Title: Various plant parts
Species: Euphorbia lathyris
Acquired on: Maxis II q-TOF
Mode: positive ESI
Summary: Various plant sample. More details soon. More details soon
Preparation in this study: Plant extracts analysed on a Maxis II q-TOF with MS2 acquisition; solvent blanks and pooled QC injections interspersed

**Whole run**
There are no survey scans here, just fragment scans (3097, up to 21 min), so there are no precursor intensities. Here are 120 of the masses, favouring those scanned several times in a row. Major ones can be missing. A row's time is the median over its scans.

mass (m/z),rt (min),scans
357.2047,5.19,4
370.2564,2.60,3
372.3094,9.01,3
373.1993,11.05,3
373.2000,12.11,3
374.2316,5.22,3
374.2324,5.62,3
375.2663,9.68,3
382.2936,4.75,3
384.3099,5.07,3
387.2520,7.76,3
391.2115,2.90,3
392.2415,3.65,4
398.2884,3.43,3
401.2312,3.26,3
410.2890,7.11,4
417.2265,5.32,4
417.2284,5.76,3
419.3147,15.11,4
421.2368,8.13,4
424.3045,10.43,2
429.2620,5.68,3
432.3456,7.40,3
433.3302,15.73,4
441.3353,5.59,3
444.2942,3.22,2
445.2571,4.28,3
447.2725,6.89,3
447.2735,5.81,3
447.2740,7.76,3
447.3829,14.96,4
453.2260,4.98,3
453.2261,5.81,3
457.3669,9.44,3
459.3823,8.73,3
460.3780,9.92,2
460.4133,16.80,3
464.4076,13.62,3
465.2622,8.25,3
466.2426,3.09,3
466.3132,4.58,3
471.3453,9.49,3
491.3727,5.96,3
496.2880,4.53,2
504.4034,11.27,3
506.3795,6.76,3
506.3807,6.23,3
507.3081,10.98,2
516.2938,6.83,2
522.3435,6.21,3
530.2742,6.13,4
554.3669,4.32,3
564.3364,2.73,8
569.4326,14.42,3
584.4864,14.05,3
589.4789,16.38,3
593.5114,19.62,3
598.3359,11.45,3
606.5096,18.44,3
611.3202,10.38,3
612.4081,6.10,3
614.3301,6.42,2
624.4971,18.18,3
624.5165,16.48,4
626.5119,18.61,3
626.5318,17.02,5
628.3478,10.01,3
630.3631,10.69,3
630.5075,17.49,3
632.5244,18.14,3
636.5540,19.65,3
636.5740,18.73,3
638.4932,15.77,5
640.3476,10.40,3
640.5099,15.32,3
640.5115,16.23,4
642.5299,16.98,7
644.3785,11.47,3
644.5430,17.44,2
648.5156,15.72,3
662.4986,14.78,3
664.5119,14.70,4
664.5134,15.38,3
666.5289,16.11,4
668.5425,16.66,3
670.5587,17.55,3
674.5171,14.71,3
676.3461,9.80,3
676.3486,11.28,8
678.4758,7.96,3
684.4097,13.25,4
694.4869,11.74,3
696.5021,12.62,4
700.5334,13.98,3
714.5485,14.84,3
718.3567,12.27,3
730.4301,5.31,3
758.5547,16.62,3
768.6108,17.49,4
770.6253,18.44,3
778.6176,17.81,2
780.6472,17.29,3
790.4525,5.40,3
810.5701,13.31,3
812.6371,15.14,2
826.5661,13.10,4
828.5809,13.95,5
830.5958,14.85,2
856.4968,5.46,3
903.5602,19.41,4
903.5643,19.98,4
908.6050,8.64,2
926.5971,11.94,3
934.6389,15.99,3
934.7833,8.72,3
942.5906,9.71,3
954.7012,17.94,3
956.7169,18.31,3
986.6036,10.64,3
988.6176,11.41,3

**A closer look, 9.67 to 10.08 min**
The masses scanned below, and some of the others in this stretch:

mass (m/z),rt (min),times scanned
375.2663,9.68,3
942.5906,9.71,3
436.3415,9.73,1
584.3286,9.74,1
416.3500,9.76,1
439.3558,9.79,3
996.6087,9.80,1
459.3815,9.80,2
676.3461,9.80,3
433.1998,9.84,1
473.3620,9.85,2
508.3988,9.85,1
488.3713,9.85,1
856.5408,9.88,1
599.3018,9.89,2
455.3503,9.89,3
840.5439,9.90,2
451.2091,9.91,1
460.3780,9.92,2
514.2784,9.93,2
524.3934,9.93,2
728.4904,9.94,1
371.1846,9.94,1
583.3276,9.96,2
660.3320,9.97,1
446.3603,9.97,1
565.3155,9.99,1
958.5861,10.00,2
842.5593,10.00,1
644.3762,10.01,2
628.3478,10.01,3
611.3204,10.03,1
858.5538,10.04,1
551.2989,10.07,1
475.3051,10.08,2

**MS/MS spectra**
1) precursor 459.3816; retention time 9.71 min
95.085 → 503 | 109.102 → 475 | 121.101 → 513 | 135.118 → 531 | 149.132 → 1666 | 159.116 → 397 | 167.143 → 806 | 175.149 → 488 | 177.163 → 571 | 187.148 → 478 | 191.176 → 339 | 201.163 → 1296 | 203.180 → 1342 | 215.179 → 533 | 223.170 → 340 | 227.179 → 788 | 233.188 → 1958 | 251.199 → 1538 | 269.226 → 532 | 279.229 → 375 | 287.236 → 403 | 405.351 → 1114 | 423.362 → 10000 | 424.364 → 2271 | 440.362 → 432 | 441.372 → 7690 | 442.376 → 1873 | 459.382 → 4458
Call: Ion formula C30H51O3+; adduct and structure open.
Assigned peaks:
- 95.085 = C7H11+
- 109.102 = C8H13+
- 167.143 = C11H19O+
- 177.163 = C13H21+
- 187.148 = C14H19+
- 201.163 = C15H21+
- 215.179 = C16H23+
- 227.179 = C17H23+
- 233.188 = C16H25O+
- 251.199 = C16H27O2+
- 269.226 = C20H29+
- 287.236 = C20H31O+
- 405.351 = C30H45+
- 423.362 = C30H47O+
- 441.372 = C30H49O2+
- 459.382 = precursor

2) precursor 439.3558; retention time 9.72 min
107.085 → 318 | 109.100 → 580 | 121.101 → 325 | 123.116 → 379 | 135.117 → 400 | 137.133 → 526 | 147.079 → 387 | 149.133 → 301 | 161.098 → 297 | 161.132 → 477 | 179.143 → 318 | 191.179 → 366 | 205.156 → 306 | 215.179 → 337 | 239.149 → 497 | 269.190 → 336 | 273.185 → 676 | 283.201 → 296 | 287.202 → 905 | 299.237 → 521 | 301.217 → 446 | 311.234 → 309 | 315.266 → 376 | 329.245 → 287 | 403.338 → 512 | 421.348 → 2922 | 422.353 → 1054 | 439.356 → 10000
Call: Ion formula C30H47O2+; adduct and structure open.

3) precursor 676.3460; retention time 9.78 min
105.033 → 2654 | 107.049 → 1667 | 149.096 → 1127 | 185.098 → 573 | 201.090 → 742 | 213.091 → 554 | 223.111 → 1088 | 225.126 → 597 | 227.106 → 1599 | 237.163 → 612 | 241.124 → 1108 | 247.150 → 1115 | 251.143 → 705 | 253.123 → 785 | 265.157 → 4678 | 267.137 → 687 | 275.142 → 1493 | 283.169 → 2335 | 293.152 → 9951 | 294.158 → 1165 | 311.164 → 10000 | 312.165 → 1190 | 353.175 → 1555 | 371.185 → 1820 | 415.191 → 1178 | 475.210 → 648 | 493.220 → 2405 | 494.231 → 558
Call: C39H50NO9+; most likely C39H46O9 as [M+NH4]+. No structure assigned. Class: Prenol lipids.
Assigned peaks:
- 105.033 = C7H5O+
- 107.049 = C7H7O+
- 149.096 = C10H13O+
- 201.090 = C13H13O2+
- 213.091 = C14H13O2+
- 223.111 = C16H15O+
- 225.126 = C16H17O+
- 227.106 = C15H15O2+
- 237.163 = C18H21+
- 251.143 = C18H19O+
- 265.157 = C19H21O+
- 267.137 = C18H19O2+
- 275.142 = C20H19O+
- 283.169 = C19H23O2+
- 293.152 = C20H21O2+
- 311.164 = C20H23O3+
- 371.185 = C22H27O5+
- 415.191 = C27H27O4+
- 475.210 = C29H31O6+
- 493.220 = C29H33O7+

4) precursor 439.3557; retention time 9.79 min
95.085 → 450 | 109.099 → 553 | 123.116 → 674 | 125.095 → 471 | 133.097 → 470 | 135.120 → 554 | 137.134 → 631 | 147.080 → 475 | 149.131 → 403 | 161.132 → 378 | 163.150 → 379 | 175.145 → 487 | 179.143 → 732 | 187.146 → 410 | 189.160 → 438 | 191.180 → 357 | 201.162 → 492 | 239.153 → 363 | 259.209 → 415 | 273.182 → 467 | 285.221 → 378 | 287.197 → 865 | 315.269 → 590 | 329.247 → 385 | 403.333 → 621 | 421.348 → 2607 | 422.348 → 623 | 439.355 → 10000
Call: Ion formula C30H47O2+; adduct and structure open.
Assigned peaks:
- 95.085 = C7H11+
- 109.099 = C8H13+
- 123.116 = C9H15+
- 125.095 = C8H13O+
- 147.080 = C10H11O+
- 179.143 = C12H19O+
- 187.146 = C14H19+
- 201.162 = C15H21+
- 273.182 = C18H25O2+
- 285.221 = C20H29O+
- 287.197 = C19H27O2+
- 329.247 = C22H33O2+
- 403.333 = C30H43+
- 439.355 = precursor

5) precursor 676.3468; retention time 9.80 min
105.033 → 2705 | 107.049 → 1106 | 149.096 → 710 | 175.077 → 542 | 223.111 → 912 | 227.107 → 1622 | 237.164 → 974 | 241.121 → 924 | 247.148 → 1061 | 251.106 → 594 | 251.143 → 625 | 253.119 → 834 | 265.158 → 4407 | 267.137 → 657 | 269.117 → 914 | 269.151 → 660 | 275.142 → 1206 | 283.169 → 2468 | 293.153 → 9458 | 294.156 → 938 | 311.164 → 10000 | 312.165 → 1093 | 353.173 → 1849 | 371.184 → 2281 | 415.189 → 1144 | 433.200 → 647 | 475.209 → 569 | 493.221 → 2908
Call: C39H50NO9+; most likely C39H46O9 as [M+NH4]+. No structure assigned. Class: Prenol lipids.
Assigned peaks:
- 105.033 = C7H5O+
- 107.049 = C7H7O+
- 149.096 = C10H13O+
- 223.111 = C16H15O+
- 227.107 = C15H15O2+
- 237.164 = C18H21+
- 241.121 = C16H17O2+
- 247.148 = C19H19+
- 251.106 = C17H15O2+
- 251.143 = C18H19O+
- 253.119 = C17H17O2+
- 265.158 = C19H21O+
- 267.137 = C18H19O2+
- 269.117 = C17H17O3+
- 269.151 = C18H21O2+
- 275.142 = C20H19O+
- 283.169 = C19H23O2+
- 293.153 = C20H21O2+
- 311.164 = C20H23O3+
- 353.173 = C22H25O4+
- 371.184 = C22H27O5+
- 415.189 = C27H27O4+
- 433.200 = C27H29O5+
- 475.209 = C29H31O6+
- 493.221 = C29H33O7+

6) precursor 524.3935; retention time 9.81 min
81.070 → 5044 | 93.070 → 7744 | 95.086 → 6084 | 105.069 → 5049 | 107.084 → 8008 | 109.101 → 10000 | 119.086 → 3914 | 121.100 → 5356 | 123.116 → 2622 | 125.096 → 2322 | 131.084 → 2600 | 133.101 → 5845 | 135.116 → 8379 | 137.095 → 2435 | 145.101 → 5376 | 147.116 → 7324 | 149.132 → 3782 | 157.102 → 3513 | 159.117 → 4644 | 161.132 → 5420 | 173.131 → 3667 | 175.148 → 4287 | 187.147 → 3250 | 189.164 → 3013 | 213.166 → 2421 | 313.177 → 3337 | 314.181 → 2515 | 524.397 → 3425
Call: Ion formula C30H54NO6+; adduct and structure open.
Assigned peaks:
- 81.070 = C6H9+
- 93.070 = C7H9+
- 95.086 = C7H11+
- 105.069 = C8H9+
- 107.084 = C8H11+
- 109.101 = C8H13+
- 119.086 = C9H11+
- 123.116 = C9H15+
- 125.096 = C8H13O+
- 131.084 = C10H11+
- 135.116 = C10H15+
- 137.095 = C9H13O+
- 145.101 = C11H13+
- 147.116 = C11H15+
- 173.131 = C13H17+
- 175.148 = C13H19+
- 187.147 = C14H19+
- 189.164 = C14H21+
- 524.397 = precursor

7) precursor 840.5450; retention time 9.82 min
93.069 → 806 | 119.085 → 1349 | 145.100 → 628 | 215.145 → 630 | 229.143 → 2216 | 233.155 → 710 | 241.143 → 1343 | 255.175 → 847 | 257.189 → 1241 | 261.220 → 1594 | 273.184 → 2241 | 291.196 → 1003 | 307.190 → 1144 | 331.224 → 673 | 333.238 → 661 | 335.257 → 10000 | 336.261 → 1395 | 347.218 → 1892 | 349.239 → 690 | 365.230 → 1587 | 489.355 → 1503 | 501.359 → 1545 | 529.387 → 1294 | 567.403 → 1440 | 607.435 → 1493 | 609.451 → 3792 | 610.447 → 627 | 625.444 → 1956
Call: Small ions: 145.100 C11H13+, 119.085 C9H11+, 93.069 C7H9+.

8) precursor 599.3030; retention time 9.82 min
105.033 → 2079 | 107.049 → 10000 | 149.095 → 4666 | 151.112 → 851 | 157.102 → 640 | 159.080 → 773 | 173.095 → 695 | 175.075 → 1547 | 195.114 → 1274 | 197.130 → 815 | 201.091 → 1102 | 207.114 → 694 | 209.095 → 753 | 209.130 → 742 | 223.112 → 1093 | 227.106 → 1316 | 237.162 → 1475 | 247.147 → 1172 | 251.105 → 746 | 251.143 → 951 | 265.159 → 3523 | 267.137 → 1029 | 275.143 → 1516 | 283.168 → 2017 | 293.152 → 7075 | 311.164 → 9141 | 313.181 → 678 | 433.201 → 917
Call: Small ions: 151.112 C10H15O+. Ranked ion formulas (unconfirmed): C28H48NaO12+ 0.10.

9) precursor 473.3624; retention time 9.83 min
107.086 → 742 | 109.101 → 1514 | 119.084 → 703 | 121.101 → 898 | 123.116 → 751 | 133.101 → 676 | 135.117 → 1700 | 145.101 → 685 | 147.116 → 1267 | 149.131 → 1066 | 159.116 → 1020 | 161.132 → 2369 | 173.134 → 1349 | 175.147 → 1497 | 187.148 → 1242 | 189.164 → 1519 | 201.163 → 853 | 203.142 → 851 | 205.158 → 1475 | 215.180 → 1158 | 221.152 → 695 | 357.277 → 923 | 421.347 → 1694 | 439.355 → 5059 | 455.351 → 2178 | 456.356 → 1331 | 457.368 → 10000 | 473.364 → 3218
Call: Ion formula probably C30H49O4+. A better scan would help confirm this.

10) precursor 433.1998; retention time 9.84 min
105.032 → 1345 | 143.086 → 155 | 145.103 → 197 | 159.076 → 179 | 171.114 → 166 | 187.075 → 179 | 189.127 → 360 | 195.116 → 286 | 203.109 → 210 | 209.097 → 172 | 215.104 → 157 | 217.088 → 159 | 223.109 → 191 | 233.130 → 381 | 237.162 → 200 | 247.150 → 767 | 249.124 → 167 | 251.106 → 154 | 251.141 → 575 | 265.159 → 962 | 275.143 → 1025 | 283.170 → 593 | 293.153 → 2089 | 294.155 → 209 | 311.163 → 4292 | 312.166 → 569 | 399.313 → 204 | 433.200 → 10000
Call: Ion formula C27H29O5+; adduct and structure open.
Assigned peaks:
- 105.032 = C7H5O+
- 187.075 = C12H11O2+
- 189.127 = C13H17O+
- 195.116 = C15H15+
- 223.109 = C16H15O+
- 233.130 = C18H17+
- 237.162 = C18H21+
- 251.141 = C18H19O+
- 293.153 = C20H21O2+
- 311.163 = C20H23O3+
- 433.200 = precursor

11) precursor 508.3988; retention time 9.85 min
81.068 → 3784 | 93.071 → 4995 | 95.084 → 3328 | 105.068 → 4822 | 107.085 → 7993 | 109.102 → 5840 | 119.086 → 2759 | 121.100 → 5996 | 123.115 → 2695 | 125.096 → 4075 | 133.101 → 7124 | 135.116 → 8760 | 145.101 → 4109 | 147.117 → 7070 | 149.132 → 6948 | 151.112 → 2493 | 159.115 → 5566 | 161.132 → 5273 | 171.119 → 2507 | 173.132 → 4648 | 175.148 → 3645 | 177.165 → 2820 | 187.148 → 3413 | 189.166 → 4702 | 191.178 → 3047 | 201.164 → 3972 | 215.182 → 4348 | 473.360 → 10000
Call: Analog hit: alisol A 24-acetate | CC(=O)OC(C(O)CC(C)C1=C2CC(O)C3C4(C)CCC(=O)C(C)(C)C4CCC3(C)C2(C)CC1)C(C)(C)O | [M+NH4]+ | delta -42.0106 | -C2H2O. Ion C30H54NO5+, neutral C30H50O5. The scaffold is a hypothesis.
Assigned peaks:
- 95.084 = C7H11+
- 105.068 = C8H9+
- 107.085 = C8H11+
- 125.096 = C8H13O+
- 135.116 = C10H15+
- 145.101 = C11H13+
- 147.117 = C11H15+
- 159.115 = C12H15+
- 173.132 = C13H17+
- 175.148 = C13H19+
- 187.148 = C14H19+
- 473.360 = C30H49O4+

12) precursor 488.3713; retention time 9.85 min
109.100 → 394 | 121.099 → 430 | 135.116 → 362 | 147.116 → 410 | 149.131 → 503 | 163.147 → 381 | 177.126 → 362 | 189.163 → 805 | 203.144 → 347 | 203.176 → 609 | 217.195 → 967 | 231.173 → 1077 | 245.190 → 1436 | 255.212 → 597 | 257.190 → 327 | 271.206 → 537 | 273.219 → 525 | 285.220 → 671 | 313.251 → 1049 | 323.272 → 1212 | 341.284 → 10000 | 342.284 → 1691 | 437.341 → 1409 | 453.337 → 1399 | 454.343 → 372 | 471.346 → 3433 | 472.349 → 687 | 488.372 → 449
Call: Ion formula C30H50NO4+; adduct and structure open.
Assigned peaks:
- 147.116 = C11H15+
- 189.163 = C14H21+
- 217.195 = C16H25+
- 231.173 = C16H23O+
- 245.190 = C17H25O+
- 273.219 = C19H29O+
- 285.220 = C20H29O+
- 313.251 = C22H33O+
- 323.272 = C24H35+
- 341.284 = C24H37O+
- 471.346 = C30H47O4+
- 488.372 = precursor

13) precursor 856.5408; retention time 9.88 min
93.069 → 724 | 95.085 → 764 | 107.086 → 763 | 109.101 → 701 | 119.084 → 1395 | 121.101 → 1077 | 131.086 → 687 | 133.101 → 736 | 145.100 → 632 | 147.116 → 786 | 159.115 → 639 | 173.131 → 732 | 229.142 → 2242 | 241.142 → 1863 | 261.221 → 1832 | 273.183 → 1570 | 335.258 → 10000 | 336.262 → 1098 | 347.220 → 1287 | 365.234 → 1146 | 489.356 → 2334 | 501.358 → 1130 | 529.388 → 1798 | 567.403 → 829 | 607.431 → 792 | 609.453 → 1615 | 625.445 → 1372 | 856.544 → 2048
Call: Small ions: 173.131 C13H17+, 159.115 C12H15+, 147.116 C11H15+, 145.100 C11H13+, 119.084 C9H11+, 109.101 C8H13+, 107.086 C8H11+, 95.085 C7H11+, 93.069 C7H9+.

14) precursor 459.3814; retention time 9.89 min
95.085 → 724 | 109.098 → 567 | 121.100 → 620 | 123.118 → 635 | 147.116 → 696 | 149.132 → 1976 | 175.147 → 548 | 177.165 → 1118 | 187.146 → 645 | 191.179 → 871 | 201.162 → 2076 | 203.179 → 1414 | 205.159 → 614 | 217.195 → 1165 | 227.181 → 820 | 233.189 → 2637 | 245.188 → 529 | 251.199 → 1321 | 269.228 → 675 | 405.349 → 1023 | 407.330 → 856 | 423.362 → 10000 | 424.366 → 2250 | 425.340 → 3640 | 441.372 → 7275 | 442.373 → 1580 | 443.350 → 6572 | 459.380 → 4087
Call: Ion formula C30H51O3+; adduct and structure open.
Assigned peaks:
- 95.085 = C7H11+
- 147.116 = C11H15+
- 175.147 = C13H19+
- 187.146 = C14H19+
- 191.179 = C14H23+
- 201.162 = C15H21+
- 203.179 = C15H23+
- 217.195 = C16H25+
- 233.189 = C16H25O+
- 245.188 = C17H25O+
- 251.199 = C16H27O2+
- 405.349 = C30H45+
- 407.330 = C29H43O+
- 423.362 = C30H47O+
- 425.340 = C29H45O2+
- 441.372 = C30H49O2+
- 443.350 = C29H47O3+
- 459.380 = precursor

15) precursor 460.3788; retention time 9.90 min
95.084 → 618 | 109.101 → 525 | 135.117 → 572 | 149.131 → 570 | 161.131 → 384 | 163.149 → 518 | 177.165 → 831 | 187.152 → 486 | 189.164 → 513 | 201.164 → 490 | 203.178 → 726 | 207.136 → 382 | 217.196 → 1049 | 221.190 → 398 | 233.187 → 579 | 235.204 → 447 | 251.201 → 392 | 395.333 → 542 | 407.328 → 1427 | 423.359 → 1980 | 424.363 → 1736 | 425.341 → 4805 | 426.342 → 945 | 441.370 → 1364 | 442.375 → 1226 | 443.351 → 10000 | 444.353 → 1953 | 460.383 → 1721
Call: C29H50NO3+; most likely C29H46O3 as [M+NH4]+. No structure assigned. A better scan would help confirm this.
Assigned peaks:
- 95.084 = C7H11+
- 109.101 = C8H13+
- 135.117 = C10H15+
- 203.178 = C15H23+
- 235.204 = C16H27O+
- 407.328 = C29H43O+
- 425.341 = C29H45O2+
- 443.351 = C29H47O3+

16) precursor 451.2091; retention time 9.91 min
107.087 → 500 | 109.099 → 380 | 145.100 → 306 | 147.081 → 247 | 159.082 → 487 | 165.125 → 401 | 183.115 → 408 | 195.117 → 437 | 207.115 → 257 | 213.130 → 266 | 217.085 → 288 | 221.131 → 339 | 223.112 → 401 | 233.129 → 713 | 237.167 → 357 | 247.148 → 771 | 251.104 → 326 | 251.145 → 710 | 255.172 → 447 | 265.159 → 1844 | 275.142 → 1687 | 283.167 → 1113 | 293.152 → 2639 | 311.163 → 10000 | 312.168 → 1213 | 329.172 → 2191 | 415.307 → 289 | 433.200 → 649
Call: Ion formula probably C27H31O6+. This ion alone may not settle the call.
Assigned peaks:
- 183.115 = C14H15+
- 247.148 = C19H19+
- 255.172 = C18H23O+
- 275.142 = C20H19O+
- 283.167 = C19H23O2+
- 293.152 = C20H21O2+
- 311.163 = C20H23O3+
- 329.172 = C20H25O4+
- 433.200 = C27H29O5+

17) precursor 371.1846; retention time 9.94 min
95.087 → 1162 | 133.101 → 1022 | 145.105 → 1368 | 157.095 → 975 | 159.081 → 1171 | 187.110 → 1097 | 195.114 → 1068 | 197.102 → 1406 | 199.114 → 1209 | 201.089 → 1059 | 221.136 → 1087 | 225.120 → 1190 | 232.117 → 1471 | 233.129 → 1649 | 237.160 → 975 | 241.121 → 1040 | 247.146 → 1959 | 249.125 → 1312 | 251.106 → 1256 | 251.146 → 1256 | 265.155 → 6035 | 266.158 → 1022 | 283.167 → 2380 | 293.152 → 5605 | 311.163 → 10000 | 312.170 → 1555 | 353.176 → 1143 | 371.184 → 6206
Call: Ion formula C22H27O5+; adduct and structure open.
Assigned peaks:
- 187.110 = C13H15O+
- 201.089 = C13H13O2+
- 241.121 = C16H17O2+
- 247.146 = C19H19+
- 249.125 = C18H17O+
- 251.106 = C17H15O2+
- 283.167 = C19H23O2+
- 293.152 = C20H21O2+
- 311.163 = C20H23O3+
- 312.170 = C20H24O3+•
- 371.184 = precursor

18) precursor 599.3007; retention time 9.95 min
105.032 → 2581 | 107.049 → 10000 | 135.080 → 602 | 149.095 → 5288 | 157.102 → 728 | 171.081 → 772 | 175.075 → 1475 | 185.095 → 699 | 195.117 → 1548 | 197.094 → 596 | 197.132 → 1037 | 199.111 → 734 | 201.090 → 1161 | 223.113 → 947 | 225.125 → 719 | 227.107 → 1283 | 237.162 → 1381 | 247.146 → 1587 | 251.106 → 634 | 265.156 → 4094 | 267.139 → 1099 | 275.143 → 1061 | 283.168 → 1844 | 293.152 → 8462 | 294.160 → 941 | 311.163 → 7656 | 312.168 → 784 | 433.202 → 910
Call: Small ions: 135.080 C9H11O+, 107.049 C7H7O+.

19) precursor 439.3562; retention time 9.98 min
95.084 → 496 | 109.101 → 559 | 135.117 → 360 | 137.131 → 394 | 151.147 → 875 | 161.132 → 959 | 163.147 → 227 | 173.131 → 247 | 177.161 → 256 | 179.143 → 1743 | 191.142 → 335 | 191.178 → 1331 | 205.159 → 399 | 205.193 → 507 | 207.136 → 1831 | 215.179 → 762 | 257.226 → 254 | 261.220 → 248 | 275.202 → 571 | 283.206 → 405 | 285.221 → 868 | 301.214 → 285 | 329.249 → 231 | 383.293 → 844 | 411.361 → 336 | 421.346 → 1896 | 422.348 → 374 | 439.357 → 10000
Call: Ion formula C30H47O2+; adduct and structure open.
Assigned peaks:
- 95.084 = C7H11+
- 109.101 = C8H13+
- 135.117 = C10H15+
- 137.131 = C10H17+
- 151.147 = C11H19+
- 163.147 = C12H19+
- 173.131 = C13H17+
- 179.143 = C12H19O+
- 191.142 = C13H19O+
- 191.178 = C14H23+
- 205.193 = C15H25+
- 207.136 = C13H19O2+
- 215.179 = C16H23+
- 257.226 = C19H29+
- 261.220 = C18H29O+
- 285.221 = C20H29O+
- 301.214 = C20H29O2+
- 383.293 = C26H39O2+
- 411.361 = C29H47O+
- 421.346 = C30H45O+
- 439.357 = precursor

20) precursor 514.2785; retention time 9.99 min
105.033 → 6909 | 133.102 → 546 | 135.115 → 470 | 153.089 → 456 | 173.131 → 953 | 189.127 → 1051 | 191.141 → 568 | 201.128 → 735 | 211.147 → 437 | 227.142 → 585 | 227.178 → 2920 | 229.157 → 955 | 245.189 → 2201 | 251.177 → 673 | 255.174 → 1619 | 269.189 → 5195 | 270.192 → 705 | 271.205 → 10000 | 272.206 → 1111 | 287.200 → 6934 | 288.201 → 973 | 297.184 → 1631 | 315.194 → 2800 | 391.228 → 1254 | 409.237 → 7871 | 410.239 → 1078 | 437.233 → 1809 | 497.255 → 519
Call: C29H40NO7+; most likely C29H36O7 as [M+NH4]+. No structure assigned.
Assigned peaks:
- 105.033 = C7H5O+
- 173.131 = C13H17+
- 189.127 = C13H17O+
- 191.141 = C13H19O+
- 211.147 = C16H19+
- 227.142 = C16H19O+
- 227.178 = C17H23+
- 229.157 = C16H21O+
- 245.189 = C17H25O+
- 251.177 = C19H23+
- 255.174 = C18H23O+
- 269.189 = C19H25O+
- 271.205 = C19H27O+
- 287.200 = C19H27O2+
- 297.184 = C20H25O2+
- 315.194 = C20H27O3+
- 409.237 = C26H33O4+

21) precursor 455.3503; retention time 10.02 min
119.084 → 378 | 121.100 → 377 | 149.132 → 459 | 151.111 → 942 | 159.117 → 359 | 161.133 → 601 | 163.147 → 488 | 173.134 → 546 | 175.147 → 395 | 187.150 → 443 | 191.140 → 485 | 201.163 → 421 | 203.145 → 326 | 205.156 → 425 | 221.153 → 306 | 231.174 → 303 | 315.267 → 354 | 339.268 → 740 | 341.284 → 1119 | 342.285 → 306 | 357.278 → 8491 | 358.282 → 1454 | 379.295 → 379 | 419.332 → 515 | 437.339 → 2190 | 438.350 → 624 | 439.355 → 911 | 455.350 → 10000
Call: Ion formula C30H47O3+; adduct and structure open.
Assigned peaks:
- 119.084 = C9H11+
- 151.111 = C10H15O+
- 159.117 = C12H15+
- 163.147 = C12H19+
- 175.147 = C13H19+
- 201.163 = C15H21+
- 315.267 = C22H35O+
- 339.268 = C24H35O+
- 357.278 = C24H37O2+
- 379.295 = C27H39O+
- 437.339 = C30H45O2+
- 455.350 = precursor

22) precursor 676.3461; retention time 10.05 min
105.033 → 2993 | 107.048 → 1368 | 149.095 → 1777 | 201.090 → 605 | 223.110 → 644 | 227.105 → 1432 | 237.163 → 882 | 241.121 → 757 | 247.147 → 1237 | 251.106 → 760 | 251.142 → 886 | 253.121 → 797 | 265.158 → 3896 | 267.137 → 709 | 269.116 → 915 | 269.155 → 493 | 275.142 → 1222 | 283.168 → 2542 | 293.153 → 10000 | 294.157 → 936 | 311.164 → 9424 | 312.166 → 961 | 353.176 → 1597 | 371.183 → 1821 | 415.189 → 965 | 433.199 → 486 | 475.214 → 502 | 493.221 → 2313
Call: C39H50NO9+; most likely C39H46O9 as [M+NH4]+. No structure assigned. Class: Prenol lipids.
Assigned peaks:
- 105.033 = C7H5O+
- 107.048 = C7H7O+
- 149.095 = C10H13O+
- 201.090 = C13H13O2+
- 223.110 = C16H15O+
- 227.105 = C15H15O2+
- 237.163 = C18H21+
- 241.121 = C16H17O2+
- 247.147 = C19H19+
- 251.106 = C17H15O2+
- 251.142 = C18H19O+
- 253.121 = C17H17O2+
- 265.158 = C19H21O+
- 267.137 = C18H19O2+
- 269.116 = C17H17O3+
- 275.142 = C20H19O+
- 283.168 = C19H23O2+
- 293.153 = C20H21O2+
- 311.164 = C20H23O3+
- 353.176 = C25H23NO+•
- 371.183 = C22H27O5+
- 415.189 = C27H27O4+
- 433.199 = C27H29O5+
- 493.221 = C29H33O7+

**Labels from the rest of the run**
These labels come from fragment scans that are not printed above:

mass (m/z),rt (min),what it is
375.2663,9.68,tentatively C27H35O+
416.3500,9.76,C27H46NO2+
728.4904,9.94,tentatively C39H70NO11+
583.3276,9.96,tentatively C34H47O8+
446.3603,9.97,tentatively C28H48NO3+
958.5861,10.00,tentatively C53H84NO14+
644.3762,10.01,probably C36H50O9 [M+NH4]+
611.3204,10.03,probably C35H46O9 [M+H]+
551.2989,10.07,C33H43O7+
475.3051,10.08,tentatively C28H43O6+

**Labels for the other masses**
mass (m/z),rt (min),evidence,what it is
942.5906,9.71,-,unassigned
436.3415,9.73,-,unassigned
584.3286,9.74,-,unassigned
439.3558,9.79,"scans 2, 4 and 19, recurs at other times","probably C30H47O2+ (perhaps background, or a peak's tail)"
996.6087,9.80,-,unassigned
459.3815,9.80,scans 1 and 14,C30H51O3+
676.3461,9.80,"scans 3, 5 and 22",probably C39H46O9 [M+NH4]+
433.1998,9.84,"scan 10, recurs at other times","C27H29O5+ (perhaps background, or a peak's tail)"
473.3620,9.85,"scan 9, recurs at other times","tentatively C30H49O4+ (perhaps background, or a peak's tail)"
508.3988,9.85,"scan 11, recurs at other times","probably C30H50O5 [M+NH4]+ (perhaps background, or a peak's tail)"
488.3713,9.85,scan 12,C30H50NO4+
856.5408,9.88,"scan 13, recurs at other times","unassigned (perhaps background, or a peak's tail)"
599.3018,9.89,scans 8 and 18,unassigned
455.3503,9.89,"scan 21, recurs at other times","C30H47O3+ (perhaps background, or a peak's tail)"
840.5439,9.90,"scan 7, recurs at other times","unassigned (perhaps background, or a peak's tail)"
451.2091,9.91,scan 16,tentatively C27H31O6+
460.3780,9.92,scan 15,probably C29H46O3 [M+NH4]+
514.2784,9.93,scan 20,probably C29H36O7 [M+NH4]+
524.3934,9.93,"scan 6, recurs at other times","C30H54NO6+ (perhaps background, or a peak's tail)"
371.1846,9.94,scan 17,C22H27O5+
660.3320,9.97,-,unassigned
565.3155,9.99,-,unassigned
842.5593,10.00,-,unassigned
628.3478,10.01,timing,probably [M+NH4]+ of the molecule that gives 611.3204 (C35H46O9)
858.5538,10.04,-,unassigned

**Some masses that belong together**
- At 10.03 min, 2 masses probably come from one molecule, C35H46O9: 611.3204 [M+H]+ and 628.3478 [M+NH4]+.